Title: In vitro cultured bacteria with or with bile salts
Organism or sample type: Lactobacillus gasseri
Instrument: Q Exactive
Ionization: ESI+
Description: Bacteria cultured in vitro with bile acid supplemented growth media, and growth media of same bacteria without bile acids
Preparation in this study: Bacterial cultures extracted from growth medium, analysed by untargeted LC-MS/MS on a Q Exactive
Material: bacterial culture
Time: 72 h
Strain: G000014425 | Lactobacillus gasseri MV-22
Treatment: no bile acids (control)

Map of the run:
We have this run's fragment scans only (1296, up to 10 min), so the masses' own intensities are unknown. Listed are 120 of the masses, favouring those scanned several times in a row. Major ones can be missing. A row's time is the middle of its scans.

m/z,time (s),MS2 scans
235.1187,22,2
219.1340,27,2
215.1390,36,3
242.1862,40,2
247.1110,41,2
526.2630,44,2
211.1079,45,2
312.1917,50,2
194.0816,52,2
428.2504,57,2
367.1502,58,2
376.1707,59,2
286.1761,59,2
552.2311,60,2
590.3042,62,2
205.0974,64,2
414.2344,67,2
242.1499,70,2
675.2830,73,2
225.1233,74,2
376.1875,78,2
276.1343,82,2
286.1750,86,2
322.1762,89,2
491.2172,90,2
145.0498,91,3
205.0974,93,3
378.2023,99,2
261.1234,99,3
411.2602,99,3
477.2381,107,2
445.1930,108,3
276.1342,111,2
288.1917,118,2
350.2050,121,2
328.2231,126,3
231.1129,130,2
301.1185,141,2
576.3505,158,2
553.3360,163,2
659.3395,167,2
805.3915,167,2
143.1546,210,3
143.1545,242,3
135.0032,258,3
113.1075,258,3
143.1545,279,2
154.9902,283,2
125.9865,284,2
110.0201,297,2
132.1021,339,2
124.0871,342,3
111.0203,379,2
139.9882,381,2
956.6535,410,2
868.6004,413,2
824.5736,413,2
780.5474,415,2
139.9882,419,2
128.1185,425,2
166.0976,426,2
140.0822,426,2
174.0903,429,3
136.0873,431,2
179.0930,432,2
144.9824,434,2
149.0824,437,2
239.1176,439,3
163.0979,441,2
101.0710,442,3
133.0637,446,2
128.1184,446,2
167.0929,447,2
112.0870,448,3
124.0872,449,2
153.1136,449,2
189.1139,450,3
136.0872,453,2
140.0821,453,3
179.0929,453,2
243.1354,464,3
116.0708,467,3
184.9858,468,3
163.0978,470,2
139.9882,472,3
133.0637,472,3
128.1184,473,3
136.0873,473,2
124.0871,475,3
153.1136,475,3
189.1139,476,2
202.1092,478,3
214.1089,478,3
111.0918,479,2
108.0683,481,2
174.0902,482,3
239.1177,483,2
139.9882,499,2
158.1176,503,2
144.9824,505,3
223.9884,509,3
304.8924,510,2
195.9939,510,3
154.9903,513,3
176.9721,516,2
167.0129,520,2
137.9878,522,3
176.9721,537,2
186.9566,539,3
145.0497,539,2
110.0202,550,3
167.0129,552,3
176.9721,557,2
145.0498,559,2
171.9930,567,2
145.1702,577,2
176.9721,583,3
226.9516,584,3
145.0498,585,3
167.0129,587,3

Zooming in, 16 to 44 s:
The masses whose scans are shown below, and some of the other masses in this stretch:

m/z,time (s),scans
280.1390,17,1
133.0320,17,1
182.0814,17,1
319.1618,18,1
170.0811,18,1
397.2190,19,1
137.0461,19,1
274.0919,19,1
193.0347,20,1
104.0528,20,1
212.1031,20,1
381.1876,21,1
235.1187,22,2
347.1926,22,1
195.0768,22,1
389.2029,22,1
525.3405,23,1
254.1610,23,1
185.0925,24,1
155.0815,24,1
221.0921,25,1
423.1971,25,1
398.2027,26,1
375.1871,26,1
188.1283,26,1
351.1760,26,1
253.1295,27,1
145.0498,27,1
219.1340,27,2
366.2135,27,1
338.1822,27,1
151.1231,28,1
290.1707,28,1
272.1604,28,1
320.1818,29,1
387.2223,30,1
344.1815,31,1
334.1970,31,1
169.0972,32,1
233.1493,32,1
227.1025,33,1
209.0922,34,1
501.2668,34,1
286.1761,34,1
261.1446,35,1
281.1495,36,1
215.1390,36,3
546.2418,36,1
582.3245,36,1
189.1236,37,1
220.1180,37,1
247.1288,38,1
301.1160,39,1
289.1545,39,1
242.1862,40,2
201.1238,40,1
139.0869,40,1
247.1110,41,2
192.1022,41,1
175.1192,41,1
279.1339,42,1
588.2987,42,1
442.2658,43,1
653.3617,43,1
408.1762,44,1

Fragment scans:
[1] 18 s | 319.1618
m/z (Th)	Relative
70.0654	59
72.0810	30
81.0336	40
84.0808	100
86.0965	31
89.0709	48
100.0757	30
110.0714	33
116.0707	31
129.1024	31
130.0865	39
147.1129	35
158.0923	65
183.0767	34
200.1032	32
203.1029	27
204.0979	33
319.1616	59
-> Likely formula C12H22N4O6 ([M+H]+, ion C12H23N4O6+).
Peaks: 70.0654 C4H8N+; 72.0810 C4H10N+; 81.0336 C5H5O+; 84.0808 C5H10N+; 86.0965 C5H12N+; 89.0709 C3H9N2O+; 100.0757 C5H10NO+; 110.0714 C5H8N3+; 116.0707 C5H10NO2+; 129.1024 C6H13N2O+ (C6H10N2O5 lost); 130.0865 C6H12NO2+ (C6H11N3O4 lost); 147.1129 C6H15N2O2+ (C6H8N2O4 lost); 158.0923 C6H12N3O2+ (C6H11NO4 lost); 183.0767 C8H11N2O3+ (C4H12N2O3 lost); 200.1032 C8H14N3O3+ (C4H9NO3 lost); 203.1029 C8H15N2O4+ (C4H8N2O2 lost); 204.0979 C7H14N3O4+ (C5H9NO2 lost); 319.1616 C12H23N4O6+ precursor

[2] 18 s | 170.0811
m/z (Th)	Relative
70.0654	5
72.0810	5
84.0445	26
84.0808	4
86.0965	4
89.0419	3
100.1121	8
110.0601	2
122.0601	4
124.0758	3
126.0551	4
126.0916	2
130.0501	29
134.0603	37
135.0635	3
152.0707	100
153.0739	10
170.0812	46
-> Likely formula C8H11NO3 ([M+H]+, ion C8H12NO3+).
Peaks: 70.0654 C4H8N+ (C4H4O3 lost); 72.0810 C4H10N+ (C4H2O3 lost); 84.0445 C4H6NO+ (C4H6O2 lost); 86.0965 C5H12N+ (C3O3 lost); 126.0551 C6H8NO2+ (C2H4O lost); 130.0501 C5H8NO3+ (C3H4 lost); 134.0603 C8H8NO+ (2 H2O lost); 152.0707 C8H10NO2+ (H2O lost); 170.0812 C8H12NO3+ precursor
Chance of each structure for C8H11NO3 [M+H]+: pyridoxine, Cc1ncc(CO)c(CO)c1O: 36%; none of these: 64%

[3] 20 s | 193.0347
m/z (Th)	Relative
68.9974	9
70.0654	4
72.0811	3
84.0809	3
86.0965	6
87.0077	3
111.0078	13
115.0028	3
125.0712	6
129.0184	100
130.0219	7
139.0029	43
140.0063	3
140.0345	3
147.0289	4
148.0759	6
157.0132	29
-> Level 2: Citric acid | C6H8O7 | [M+H]+ | O=C(O)CC(O)(CC(=O)O)C(=O)O. (Carboxylic acids and derivatives).
Peaks: 68.9974 C3HO2+ (C3H8O5 lost); 87.0077 C3H3O3+ (C3H6O4 lost); 111.0078 C5H3O3+; 115.0028 C4H3O4+ (C2H6O3 lost); 129.0184 C5H5O4+ (CH2O2 + H2O lost); 147.0289 C5H7O5+ (CH2O2 lost); 157.0132 C6H5O5+ (2 H2O lost)

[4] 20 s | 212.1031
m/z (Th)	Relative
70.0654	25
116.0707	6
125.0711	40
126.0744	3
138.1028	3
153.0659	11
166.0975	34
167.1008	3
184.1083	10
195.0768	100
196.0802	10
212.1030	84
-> Likely formula C9H13N3O3 ([M+H]+, ion C9H14N3O3+). Class: Carboxylic acids and derivatives.
Peaks: 70.0654 C4H8N+ (C5H6N2O3 lost); 116.0707 C5H10NO2+ (C4H4N2O lost); 125.0711 C6H9N2O+ (C3H5NO2 lost); 153.0659 C7H9N2O2+ (C2H5NO lost); 166.0975 C8H12N3O+ (CH2O2 lost); 184.1083 C8H14N3O2+ (CO lost); 195.0768 C9H11N2O3+ (NH3 lost); 212.1030 C9H14N3O3+ precursor

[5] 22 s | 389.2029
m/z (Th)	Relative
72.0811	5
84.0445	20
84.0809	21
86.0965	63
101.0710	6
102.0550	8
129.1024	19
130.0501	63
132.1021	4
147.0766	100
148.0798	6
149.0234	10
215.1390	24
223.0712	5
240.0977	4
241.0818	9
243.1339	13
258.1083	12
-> Likely formula C16H28N4O7 ([M+H]+, ion C16H29N4O7+).
Peaks: 72.0811 C4H10N+; 84.0445 C4H6NO+; 84.0809 C5H10N+; 86.0965 C5H12N+; 101.0710 C4H9N2O+; 102.0550 C4H8NO2+; 129.1024 C6H13N2O+; 130.0501 C5H8NO3+; 147.0766 C5H11N2O3+; 149.0234 C8H5O3+; 215.1390 C10H19N2O3+ (C6H10N2O4 lost); 241.0818 C10H13N2O5+ (C6H16N2O2 lost); 243.1339 C11H19N2O4+ (C5H10N2O3 lost); 258.1083 C10H16N3O5+ (C6H13NO2 lost)
Chance of each structure for C16H28N4O7 [M+H]+: Leu-Glu-Gln, CC(C)CC(N)C(=O)NC(CCC(=O)O)C(=O)NC(CCC(N)=O)C(=O)O: 9%; Ile-Glu-Gln, CCC(C)C(N)C(=O)NC(CCC(=O)O)C(=O)NC(CCC(N)=O)C(=O)O: 6%; none of these: 85%

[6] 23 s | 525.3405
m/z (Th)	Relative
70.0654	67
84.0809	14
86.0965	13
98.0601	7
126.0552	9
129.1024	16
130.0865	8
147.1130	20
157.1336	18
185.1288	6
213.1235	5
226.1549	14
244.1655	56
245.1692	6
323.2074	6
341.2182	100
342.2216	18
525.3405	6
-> Likely formula C25H44N6O6 ([M+H]+, ion C25H45N6O6+). Class: Polypeptides.
Peaks: 70.0654 C4H8N+; 84.0809 C5H10N+; 86.0965 C5H12N+; 98.0601 C5H8NO+; 126.0552 C6H8NO2+; 129.1024 C6H13N2O+; 130.0865 C6H12NO2+; 147.1130 C6H15N2O2+; 157.1336 C8H17N2O+; 185.1288 C9H17N2O2+; 213.1235 C10H17N2O3+; 226.1549 C11H20N3O2+; 244.1655 C11H22N3O3+; 323.2074 C16H27N4O3+; 341.2182 C16H29N4O4+ (C9H16N2O2 lost); 525.3405 C25H45N6O6+ precursor
Chance of each structure for C25H44N6O6 [M+H]+: CCC(C)C(NC(=O)C(C)N)C(=O)N1CCCC1C(=O)N1CCCC1C(=O)NC(CCCCN)C(=O)O (in silico): 15%; CC(C)CC(NC(=O)C(C)N)C(=O)N1CCCC1C(=O)N1CCCC1C(=O)NC(CCCCN)C(=O)O (in silico): 9%; none of these: 76%

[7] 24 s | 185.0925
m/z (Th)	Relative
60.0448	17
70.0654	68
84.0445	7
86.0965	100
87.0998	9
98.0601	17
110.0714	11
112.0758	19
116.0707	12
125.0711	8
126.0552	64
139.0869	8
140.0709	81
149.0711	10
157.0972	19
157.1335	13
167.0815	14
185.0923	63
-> The ion is C8H13N2O3+.
Peaks: 60.0448 C2H6NO+ (C6H7NO2 lost); 70.0654 C4H8N+ (C4H5NO3 lost); 84.0445 C4H6NO+ (C4H7NO2 lost); 86.0965 C5H12N+ (C3HNO3 lost); 98.0601 C5H8NO+ (C3H5NO2 lost); 112.0758 C6H10NO+ (C2H3NO2 lost); 116.0707 C5H10NO2+ (C3H3NO lost); 125.0711 C6H9N2O+ (C2H4O2 lost); 126.0552 C6H8NO2+ (C2H5NO lost); 139.0869 C7H11N2O+ (CH2O2 lost); 140.0709 C7H10NO2+ (CH3NO lost); 149.0711 C8H9N2O+ (2 H2O lost); 157.0972 C7H13N2O2+ (CO lost); 167.0815 C8H11N2O2+ (H2O lost); 185.0923 C8H13N2O3+ precursor
Chance of each structure for C8H12N2O3 [M+H]+: O=C1NC(CO)C(=O)N2CCCC12: 33%; none of these: 67%

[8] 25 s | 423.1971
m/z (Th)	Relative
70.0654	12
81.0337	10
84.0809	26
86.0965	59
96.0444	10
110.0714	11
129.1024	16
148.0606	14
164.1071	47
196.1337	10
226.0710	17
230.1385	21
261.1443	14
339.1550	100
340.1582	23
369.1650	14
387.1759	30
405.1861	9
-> Likely formula C17H30N2O10 ([M+H]+, ion C17H31N2O10+). Class: Carboxylic acids and derivatives.
Peaks: 70.0654 C4H8N+; 81.0337 C5H5O+; 84.0809 C5H10N+; 86.0965 C5H12N+; 96.0444 C5H6NO+; 129.1024 C6H13N2O+; 148.0606 C5H10NO4+; 164.1071 C10H14NO+; 196.1337 C11H18NO2+; 226.0710 C10H12NO5+; 230.1385 C11H20NO4+ (C6H11NO6 lost); 261.1443 C11H21N2O5+ (C6H10O5 lost); 339.1550 C16H23N2O6+; 369.1650 C17H25N2O7+ (3 H2O lost); 387.1759 C17H27N2O8+ (2 H2O lost); 405.1861 C17H29N2O9+ (H2O lost)
Chance of each structure for C17H30N2O10 [M+H]+: N-Fructosyl isoleucylglutamate, CCC(C)C(NCC1(O)OCC(O)C(O)C1O)C(=O)NC(CCC(=O)O)C(=O)O: 14%; CC(C)CC(NCC(=O)C(O)C(O)C(O)CO)C(=O)NC(CCC(=O)O)C(=O)O (in silico): 10%; none of these: 76%

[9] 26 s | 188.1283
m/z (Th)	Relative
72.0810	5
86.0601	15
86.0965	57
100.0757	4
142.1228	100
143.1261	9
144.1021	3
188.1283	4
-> The ion is C9H18NO3+. Class: Carboxylic acids and derivatives.
Peaks: 72.0810 C4H10N+ (C5H8O3 lost); 86.0601 C4H8NO+ (C5H10O2 lost); 86.0965 C5H12N+ (C4H6O3 lost); 100.0757 C5H10NO+ (C4H8O2 lost); 142.1228 C8H16NO+ (CH2O2 lost); 188.1283 C9H18NO3+ precursor

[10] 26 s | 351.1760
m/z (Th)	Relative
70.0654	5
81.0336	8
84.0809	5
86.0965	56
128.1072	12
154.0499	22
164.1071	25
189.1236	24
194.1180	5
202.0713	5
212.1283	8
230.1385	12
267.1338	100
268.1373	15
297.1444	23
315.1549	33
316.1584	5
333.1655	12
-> Likely formula C14H26N2O8 ([M+H]+, ion C14H27N2O8+). Class: Carboxylic acids and derivatives.
Peaks: 70.0654 C4H8N+; 81.0336 C5H5O+; 84.0809 C5H10N+; 86.0965 C5H12N+; 128.1072 C7H14NO+; 154.0499 C7H8NO3+; 164.1071 C10H14NO+; 189.1236 C8H17N2O3+ (C6H10O5 lost); 194.1180 C11H16NO2+; 202.0713 C8H12NO5+ (C6H15NO3 lost); 212.1283 C11H18NO3+ (C3H9NO5 lost); 230.1385 C11H20NO4+ (C3H7NO4 lost); 267.1338 C13H19N2O4+; 297.1444 C14H21N2O5+ (3 H2O lost); 315.1549 C14H23N2O6+ (2 H2O lost); 333.1655 C14H25N2O7+ (H2O lost)
Chance of each structure for C14H26N2O8 [M+H]+: CC(C)CC(NCC(=O)C(O)C(O)C(O)CO)C(=O)NCC(=O)O (in silico): 10%; CC(C)CC(NC(C=O)C(O)C(O)C(O)CO)C(=O)NCC(=O)O (in silico): 3%; none of these: 87%

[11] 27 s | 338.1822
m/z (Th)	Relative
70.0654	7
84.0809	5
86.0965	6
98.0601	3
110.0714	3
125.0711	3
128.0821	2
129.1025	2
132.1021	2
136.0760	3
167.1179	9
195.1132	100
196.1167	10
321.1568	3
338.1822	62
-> The ion is C15H24N5O4+. Class: Carboxylic acids and derivatives.
Peaks: 70.0654 C4H8N+; 84.0809 C5H10N+; 86.0965 C5H12N+; 167.1179 C9H15N2O+ (C6H9N3O3 lost); 195.1132 C10H15N2O2+ (C5H9N3O2 lost); 338.1822 C15H24N5O4+ precursor

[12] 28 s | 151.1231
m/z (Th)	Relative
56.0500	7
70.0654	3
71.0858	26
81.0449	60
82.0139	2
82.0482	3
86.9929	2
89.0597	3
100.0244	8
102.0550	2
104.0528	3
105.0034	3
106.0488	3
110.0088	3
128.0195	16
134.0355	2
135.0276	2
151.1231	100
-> The ion is C9H15N2+.
Peaks: 56.0500 C3H6N+ (C6H9N lost); 70.0654 C4H8N+ (C5H7N lost); 71.0858 C5H11+ (C4H4N2 lost); 81.0449 C4H5N2+ (C5H10 lost); 151.1231 C9H15N2+ precursor
Chance of each structure for C9H15N2 [M]+: 1-pentylpyridazin-1-ium, CCCCC[n+]1ccccn1: 10%; 1-pentylpyrazin-1-ium, CCCCC[n+]1ccncc1: 8%; none of these: 82%

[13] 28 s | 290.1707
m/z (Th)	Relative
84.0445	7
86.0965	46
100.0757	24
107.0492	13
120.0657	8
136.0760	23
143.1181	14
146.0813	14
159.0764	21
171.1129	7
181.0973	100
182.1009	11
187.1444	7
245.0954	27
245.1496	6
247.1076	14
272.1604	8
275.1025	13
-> Likely formula C12H23N3O5 ([M+H]+, ion C12H24N3O5+).
Peaks: 84.0445 C4H6NO+; 86.0965 C5H12N+; 100.0757 C5H10NO+ (C7H14N2O4 lost); 107.0492 C7H7O+; 120.0657 C4H10NO3+ (C8H14N2O2 lost); 136.0760 C8H10NO+; 143.1181 C7H15N2O+ (C5H9NO4 lost); 146.0813 C6H12NO3+ (C6H12N2O2 lost); 159.0764 C6H11N2O3+ (C6H13NO2 lost); 171.1129 C8H15N2O2+ (C4H9NO3 lost); 181.0973 C9H13N2O2+; 187.1444 C9H19N2O2+ (C3H5NO3 lost); 245.1496 C11H21N2O4+ (CH3NO lost); 272.1604 C12H22N3O4+ (H2O lost)

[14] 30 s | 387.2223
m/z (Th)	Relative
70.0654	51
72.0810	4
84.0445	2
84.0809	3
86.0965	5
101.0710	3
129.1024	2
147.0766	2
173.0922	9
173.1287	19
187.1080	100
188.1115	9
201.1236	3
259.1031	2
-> Likely formula C17H30N4O6 ([M+H]+, ion C17H31N4O6+).
Peaks: 70.0654 C4H8N+; 72.0810 C4H10N+; 86.0965 C5H12N+; 173.0922 C7H13N2O3+; 173.1287 C8H17N2O2+; 187.1080 C8H15N2O3+
Chance of each structure for C17H30N4O6 [M+H]+: CC(NC(=O)C1CCCN1C(=O)C(NC(=O)C(N)C(C)O)C(C)C)C(=O)O (in silico): 21%; none of these: 79%

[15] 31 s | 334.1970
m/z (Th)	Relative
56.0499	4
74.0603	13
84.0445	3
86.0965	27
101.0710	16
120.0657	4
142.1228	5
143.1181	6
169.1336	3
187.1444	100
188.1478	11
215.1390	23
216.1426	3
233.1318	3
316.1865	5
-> Likely formula C14H27N3O6 ([M+H]+, ion C14H28N3O6+). Class: Polypeptides.
Peaks: 74.0603 C3H8NO+; 86.0965 C5H12N+; 101.0710 C4H9N2O+; 120.0657 C4H10NO3+; 142.1228 C8H16NO+ (C6H12N2O5 lost); 143.1181 C7H15N2O+ (C7H13NO5 lost); 187.1444 C9H19N2O2+ (C5H9NO4 lost); 215.1390 C10H19N2O3+ (C4H9NO3 lost); 316.1865 C14H26N3O5+ (H2O lost)
Chance of each structure for C14H27N3O6 [M+H]+: Thr-Leu-Thr, CC(C)CC(NC(=O)C(N)C(C)O)C(=O)NC(C(=O)O)C(C)O: 19%; Thr-Ile-Thr, CCC(C)C(NC(=O)C(N)C(C)O)C(=O)NC(C(=O)O)C(C)O: 11%; none of these: 70%

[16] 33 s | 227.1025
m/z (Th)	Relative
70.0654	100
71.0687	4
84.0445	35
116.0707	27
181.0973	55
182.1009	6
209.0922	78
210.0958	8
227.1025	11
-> The ion is C10H15N2O4+. Class: Carboxylic acids and derivatives. May be an in-source fragment.
Peaks: 70.0654 C4H8N+ (C6H7NO4 lost); 84.0445 C4H6NO+ (C6H9NO3 lost); 116.0707 C5H10NO2+ (C5H5NO2 lost); 181.0973 C9H13N2O2+ (CH2O2 lost); 209.0922 C10H13N2O3+ (H2O lost); 227.1025 C10H15N2O4+ precursor

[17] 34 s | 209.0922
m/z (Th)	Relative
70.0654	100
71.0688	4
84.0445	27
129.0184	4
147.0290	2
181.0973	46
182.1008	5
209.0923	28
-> The ion is C10H13N2O3+. Class: Carboxylic acids and derivatives. May be an in-source fragment.
Peaks: 70.0654 C4H8N+ (C6H5NO3 lost); 84.0445 C4H6NO+ (C6H7NO2 lost); 181.0973 C9H13N2O2+ (CO lost); 209.0923 C10H13N2O3+ precursor

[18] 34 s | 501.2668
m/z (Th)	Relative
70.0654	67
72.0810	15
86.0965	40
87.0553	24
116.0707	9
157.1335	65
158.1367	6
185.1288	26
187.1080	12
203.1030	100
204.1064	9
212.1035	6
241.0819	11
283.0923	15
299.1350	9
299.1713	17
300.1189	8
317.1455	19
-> Likely formula C21H36N6O8 ([M+H]+, ion C21H37N6O8+). Class: Polypeptides.
Peaks: 70.0654 C4H8N+; 72.0810 C4H10N+; 86.0965 C5H12N+; 87.0553 C3H7N2O+; 116.0707 C5H10NO2+; 157.1335 C8H17N2O+; 185.1288 C9H17N2O2+; 187.1080 C8H15N2O3+; 203.1030 C8H15N2O4+; 212.1035 C9H14N3O3+; 241.0819 C10H13N2O5+; 283.0923 C12H15N2O6+; 299.1350 C12H19N4O5+; 300.1189 C12H18N3O6+; 317.1455 C12H21N4O6+ (C9H16N2O2 lost)
Chance of each structure for C21H36N6O8 [M+H]+: CC(C)CC(NC(=O)C(C)N)C(=O)NC(CC(N)=O)C(=O)N1CCCC1C(=O)NC(CO)C(=O)O (in silico): 16%; CC(C)CC(NC(=O)C(C)N)C(=O)NC(CC(N)=O)C(=O)NC(CO)C(=O)N1CCCC1C(=O)O: 3%; none of these: 81%

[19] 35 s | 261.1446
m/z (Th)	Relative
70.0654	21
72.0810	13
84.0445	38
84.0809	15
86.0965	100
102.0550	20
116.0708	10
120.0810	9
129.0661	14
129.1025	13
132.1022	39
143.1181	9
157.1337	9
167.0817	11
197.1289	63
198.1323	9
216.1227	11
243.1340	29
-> Likely formula C11H20N2O5 ([M+H]+, ion C11H21N2O5+). Class: Carboxylic acids and derivatives.
Peaks: 70.0654 C4H8N+ (C7H13NO5 lost); 72.0810 C4H10N+ (C7H11NO5 lost); 84.0445 C4H6NO+ (C7H15NO4 lost); 84.0809 C5H10N+ (C6H11NO5 lost); 86.0965 C5H12N+ (C6H9NO5 lost); 102.0550 C4H8NO2+ (C7H13NO3 lost); 116.0708 C5H10NO2+ (C6H11NO3 lost); 120.0810 C8H10N+; 129.0661 C5H9N2O2+ (C6H12O3 lost); 129.1025 C6H13N2O+ (C5H8O4 lost); 132.1022 C6H14NO2+ (C5H7NO3 lost); 143.1181 C7H15N2O+ (C4H6O4 lost); 157.1337 C8H17N2O+ (C3H4O4 lost); 167.0817 C8H11N2O2+; 197.1289 C10H17N2O2+ (CH2O2 + H2O lost); 216.1227 C10H18NO4+ (CH3NO lost); 243.1340 C11H19N2O4+ (H2O lost)
Chance of each structure for C11H20N2O5 [M+H]+: Glu-Leu, CC(C)CC(NC(=O)C(N)CCC(=O)O)C(=O)O: 19%; glutamylisoleucine, CCC(C)C(NC(=O)C(N)CCC(=O)O)C(=O)O: 10%; none of these: 71%

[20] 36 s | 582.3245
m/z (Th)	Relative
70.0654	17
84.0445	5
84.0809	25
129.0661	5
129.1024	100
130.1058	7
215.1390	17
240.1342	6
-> The ion is C26H44N7O8+. Class: Polypeptides.
Peaks: 70.0654 C4H8N+; 84.0445 C4H6NO+; 84.0809 C5H10N+; 129.0661 C5H9N2O2+; 129.1024 C6H13N2O+; 215.1390 C10H19N2O3+; 240.1342 C11H18N3O3+

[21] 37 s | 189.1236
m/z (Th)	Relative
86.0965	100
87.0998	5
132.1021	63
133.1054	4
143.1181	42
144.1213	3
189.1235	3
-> Likely formula C8H16N2O3 ([M+H]+, ion C8H17N2O3+). Class: Carboxylic acids and derivatives.
Peaks: 86.0965 C5H12N+ (C3H5NO3 lost); 132.1021 C6H14NO2+ (C2H3NO lost); 143.1181 C7H15N2O+ (CH2O2 lost); 189.1235 C8H17N2O3+ precursor
Chance of each structure for C8H16N2O3 [M+H]+: Gly-Ile, CCC(C)C(NC(=O)CN)C(=O)O: 16%; Gly-Leu, CC(C)CC(NC(=O)CN)C(=O)O: 12%; none of these: 72%

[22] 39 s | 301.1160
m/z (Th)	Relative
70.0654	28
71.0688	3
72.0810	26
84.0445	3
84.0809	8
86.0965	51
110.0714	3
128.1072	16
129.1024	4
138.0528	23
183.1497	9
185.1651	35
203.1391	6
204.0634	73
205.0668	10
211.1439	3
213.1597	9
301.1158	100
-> Likely formula C14H18N2O4 ([M+Na]+, ion C14H18N2NaO4+). Class: Carboxylic acids and derivatives.
Peaks: 70.0654 C4H8N+; 72.0810 C4H10N+; 84.0809 C5H10N+; 86.0965 C5H12N+; 128.1072 C7H14NO+ (C7H4NNaO3 lost); 129.1024 C6H13N2O+ (C8H5NaO3 lost); 138.0528 C5H9NNaO2+ (C9H9NO2 lost); 204.0634 C9H11NNaO3+ (C5H7NO lost); 301.1158 C14H18N2NaO4+ precursor
Chance of each structure for C14H18N2O4 [M+Na]+: prolyltyrosine, O=C(O)C(Cc1ccc(O)cc1)NC(=O)C1CCCN1: 16%; tyrosyl-proline, NC(Cc1ccc(O)cc1)C(=O)N1CCCC1C(=O)O: 10%; none of these: 74%

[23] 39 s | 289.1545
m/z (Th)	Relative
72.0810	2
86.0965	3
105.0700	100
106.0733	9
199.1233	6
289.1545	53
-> The ion is C16H21N2O3+.
Peaks: 105.0700 C8H9+ (C8H12N2O3 lost); 199.1233 C13H15N2+ (C3H6O3 lost); 289.1545 C16H21N2O3+ precursor

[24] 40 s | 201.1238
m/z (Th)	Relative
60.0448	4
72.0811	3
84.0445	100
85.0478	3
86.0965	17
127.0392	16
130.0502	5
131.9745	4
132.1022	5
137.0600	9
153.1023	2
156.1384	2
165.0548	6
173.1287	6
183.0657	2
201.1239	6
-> Best ion formula, uncertain: C9H17N2O3+.
Peaks: 60.0448 C2H6NO+ (C7H11NO2 lost); 84.0445 C4H6NO+ (C5H11NO2 lost); 86.0965 C5H12N+ (C4H5NO3 lost); 127.0392 C6H7O3+ (C3H10N2 lost); 130.0502 C5H8NO3+ (C4H9N lost); 132.1022 C6H14NO2+ (C3H3NO lost); 137.0600 C8H9O2+; 173.1287 C8H17N2O2+ (CO lost); 201.1239 C9H17N2O3+ precursor

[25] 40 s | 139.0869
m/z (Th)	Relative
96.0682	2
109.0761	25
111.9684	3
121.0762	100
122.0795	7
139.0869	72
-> Likely formula C7H10N2O ([M+H]+, ion C7H11N2O+).
Peaks: 109.0761 C6H9N2+ (CH2O lost); 121.0762 C7H9N2+ (H2O lost); 139.0869 C7H11N2O+ precursor
Chance of each structure for C7H10N2O [M+H]+: 2-(3-methylpyrazin-2-yl)ethanol, Cc1nccnc1CCO: 30%; 2-(6-methylpyrazin-2-yl)ethanol, Cc1cncc(CCO)n1: 21%; 2-(5-methylpyrazin-2-yl)ethanol, Cc1cnc(CCO)cn1: 5%; 3-(2-methyl-1H-imidazol-5-yl)prop-2-en-1-ol, Cc1ncc(C=CCO)[nH]1: 3%; none of these: 41%

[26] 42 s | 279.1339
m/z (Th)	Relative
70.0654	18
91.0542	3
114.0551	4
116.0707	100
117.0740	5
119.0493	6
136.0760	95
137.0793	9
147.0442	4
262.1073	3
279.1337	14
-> Comes out with scan 22, and together they fit one molecule, C14H18N2O4, as [M+Na]+ there and [M+H]+ here. [M+H]+, C14H18N2O4, NC(Cc1ccc(O)cc1)C(=O)N1CCCC1C(=O)O, tyrosyl-proline [level 2] Isomers are not excluded. Belongs to Carboxylic acids and derivatives.
Peaks: 70.0654 C4H8N+ pyrrolinium (proline/pyrrolidine immonium); 91.0542 C7H7+ benzyl/tropylium; 114.0551 C5H8NO2+ (C9H11NO2 lost); 116.0707 C5H10NO2+ (C9H9NO2 lost); 119.0493 C8H7O+ (C6H12N2O3 lost); 136.0760 C8H10NO+ tyrosine immonium; 147.0442 C9H7O2+ (C5H12N2O2 lost); 262.1073 C14H16NO4+ (NH3 lost); 279.1337 C14H19N2O4+ precursor

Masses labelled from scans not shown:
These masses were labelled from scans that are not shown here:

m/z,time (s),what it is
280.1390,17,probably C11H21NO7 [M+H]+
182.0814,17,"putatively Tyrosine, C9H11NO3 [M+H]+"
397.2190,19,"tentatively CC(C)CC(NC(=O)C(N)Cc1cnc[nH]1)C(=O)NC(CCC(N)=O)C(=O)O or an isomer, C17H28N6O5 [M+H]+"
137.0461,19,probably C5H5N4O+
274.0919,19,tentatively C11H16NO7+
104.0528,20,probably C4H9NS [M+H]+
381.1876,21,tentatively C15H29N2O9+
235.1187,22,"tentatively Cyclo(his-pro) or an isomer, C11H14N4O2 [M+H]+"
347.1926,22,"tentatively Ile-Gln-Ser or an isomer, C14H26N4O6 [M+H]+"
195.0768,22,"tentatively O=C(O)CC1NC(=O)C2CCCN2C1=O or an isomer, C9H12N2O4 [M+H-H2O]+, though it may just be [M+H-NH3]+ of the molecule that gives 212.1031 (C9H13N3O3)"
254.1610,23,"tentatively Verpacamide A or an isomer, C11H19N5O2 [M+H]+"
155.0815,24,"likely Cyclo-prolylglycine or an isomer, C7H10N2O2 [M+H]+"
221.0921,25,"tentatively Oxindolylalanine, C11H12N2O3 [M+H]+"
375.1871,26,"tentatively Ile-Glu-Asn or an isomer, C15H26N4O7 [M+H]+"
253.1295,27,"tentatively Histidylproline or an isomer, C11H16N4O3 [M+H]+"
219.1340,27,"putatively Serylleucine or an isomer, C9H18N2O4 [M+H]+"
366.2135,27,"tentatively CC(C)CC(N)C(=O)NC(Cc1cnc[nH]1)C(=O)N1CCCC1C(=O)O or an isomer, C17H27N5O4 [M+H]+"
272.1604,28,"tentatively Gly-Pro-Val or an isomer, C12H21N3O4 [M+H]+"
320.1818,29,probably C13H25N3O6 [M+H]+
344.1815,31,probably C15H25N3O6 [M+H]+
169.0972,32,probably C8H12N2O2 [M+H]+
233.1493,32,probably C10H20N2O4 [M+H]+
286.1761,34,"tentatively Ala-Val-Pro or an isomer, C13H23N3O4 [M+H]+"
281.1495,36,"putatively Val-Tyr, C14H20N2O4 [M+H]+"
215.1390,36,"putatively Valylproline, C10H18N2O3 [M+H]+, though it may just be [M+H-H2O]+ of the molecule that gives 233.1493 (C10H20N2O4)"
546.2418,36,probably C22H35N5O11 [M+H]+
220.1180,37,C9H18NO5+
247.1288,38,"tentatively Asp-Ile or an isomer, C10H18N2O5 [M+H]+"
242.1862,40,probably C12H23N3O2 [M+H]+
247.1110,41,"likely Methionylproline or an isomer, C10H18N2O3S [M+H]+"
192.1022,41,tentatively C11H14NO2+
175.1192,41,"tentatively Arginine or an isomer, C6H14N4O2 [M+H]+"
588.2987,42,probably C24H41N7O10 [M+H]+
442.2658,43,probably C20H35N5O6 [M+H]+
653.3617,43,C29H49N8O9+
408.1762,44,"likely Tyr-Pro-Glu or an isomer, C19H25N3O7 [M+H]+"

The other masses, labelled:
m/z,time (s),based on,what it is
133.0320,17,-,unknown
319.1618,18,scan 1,probably C12H22N4O6 [M+H]+
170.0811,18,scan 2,probably C8H11NO3 [M+H]+
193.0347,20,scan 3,"putatively Citric acid, C6H8O7 [M+H]+"
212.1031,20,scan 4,probably C9H13N3O3 [M+H]+
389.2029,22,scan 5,probably C16H28N4O7 [M+H]+
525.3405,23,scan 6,probably C25H44N6O6 [M+H]+
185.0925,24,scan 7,C8H13N2O3+
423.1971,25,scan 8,probably C17H30N2O10 [M+H]+
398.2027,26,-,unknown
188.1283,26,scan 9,C9H18NO3+
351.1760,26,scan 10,probably C14H26N2O8 [M+H]+
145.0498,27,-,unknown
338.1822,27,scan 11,C15H24N5O4+
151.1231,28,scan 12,C9H15N2+
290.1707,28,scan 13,probably C12H23N3O5 [M+H]+
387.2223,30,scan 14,probably C17H30N4O6 [M+H]+
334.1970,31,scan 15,probably C14H27N3O6 [M+H]+
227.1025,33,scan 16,C10H15N2O4+
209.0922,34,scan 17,C10H13N2O3+
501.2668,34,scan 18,probably C21H36N6O8 [M+H]+
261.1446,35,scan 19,probably C11H20N2O5 [M+H]+
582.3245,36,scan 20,C26H44N7O8+
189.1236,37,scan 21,probably C8H16N2O3 [M+H]+
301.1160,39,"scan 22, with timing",probably [M+Na]+ of the molecule that gives 279.1339 (putatively tyrosyl-proline)
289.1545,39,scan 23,C16H21N2O3+
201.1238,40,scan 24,tentatively C9H17N2O3+
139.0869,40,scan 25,probably C7H10N2O [M+H]+
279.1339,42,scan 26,"putatively tyrosyl-proline, C14H18N2O4 [M+H]+"

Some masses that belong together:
- At 42 s, 2 masses probably come from one molecule, putatively tyrosyl-proline (C14H18N2O4): 279.1339 [M+H]+ and 301.1160 [M+Na]+.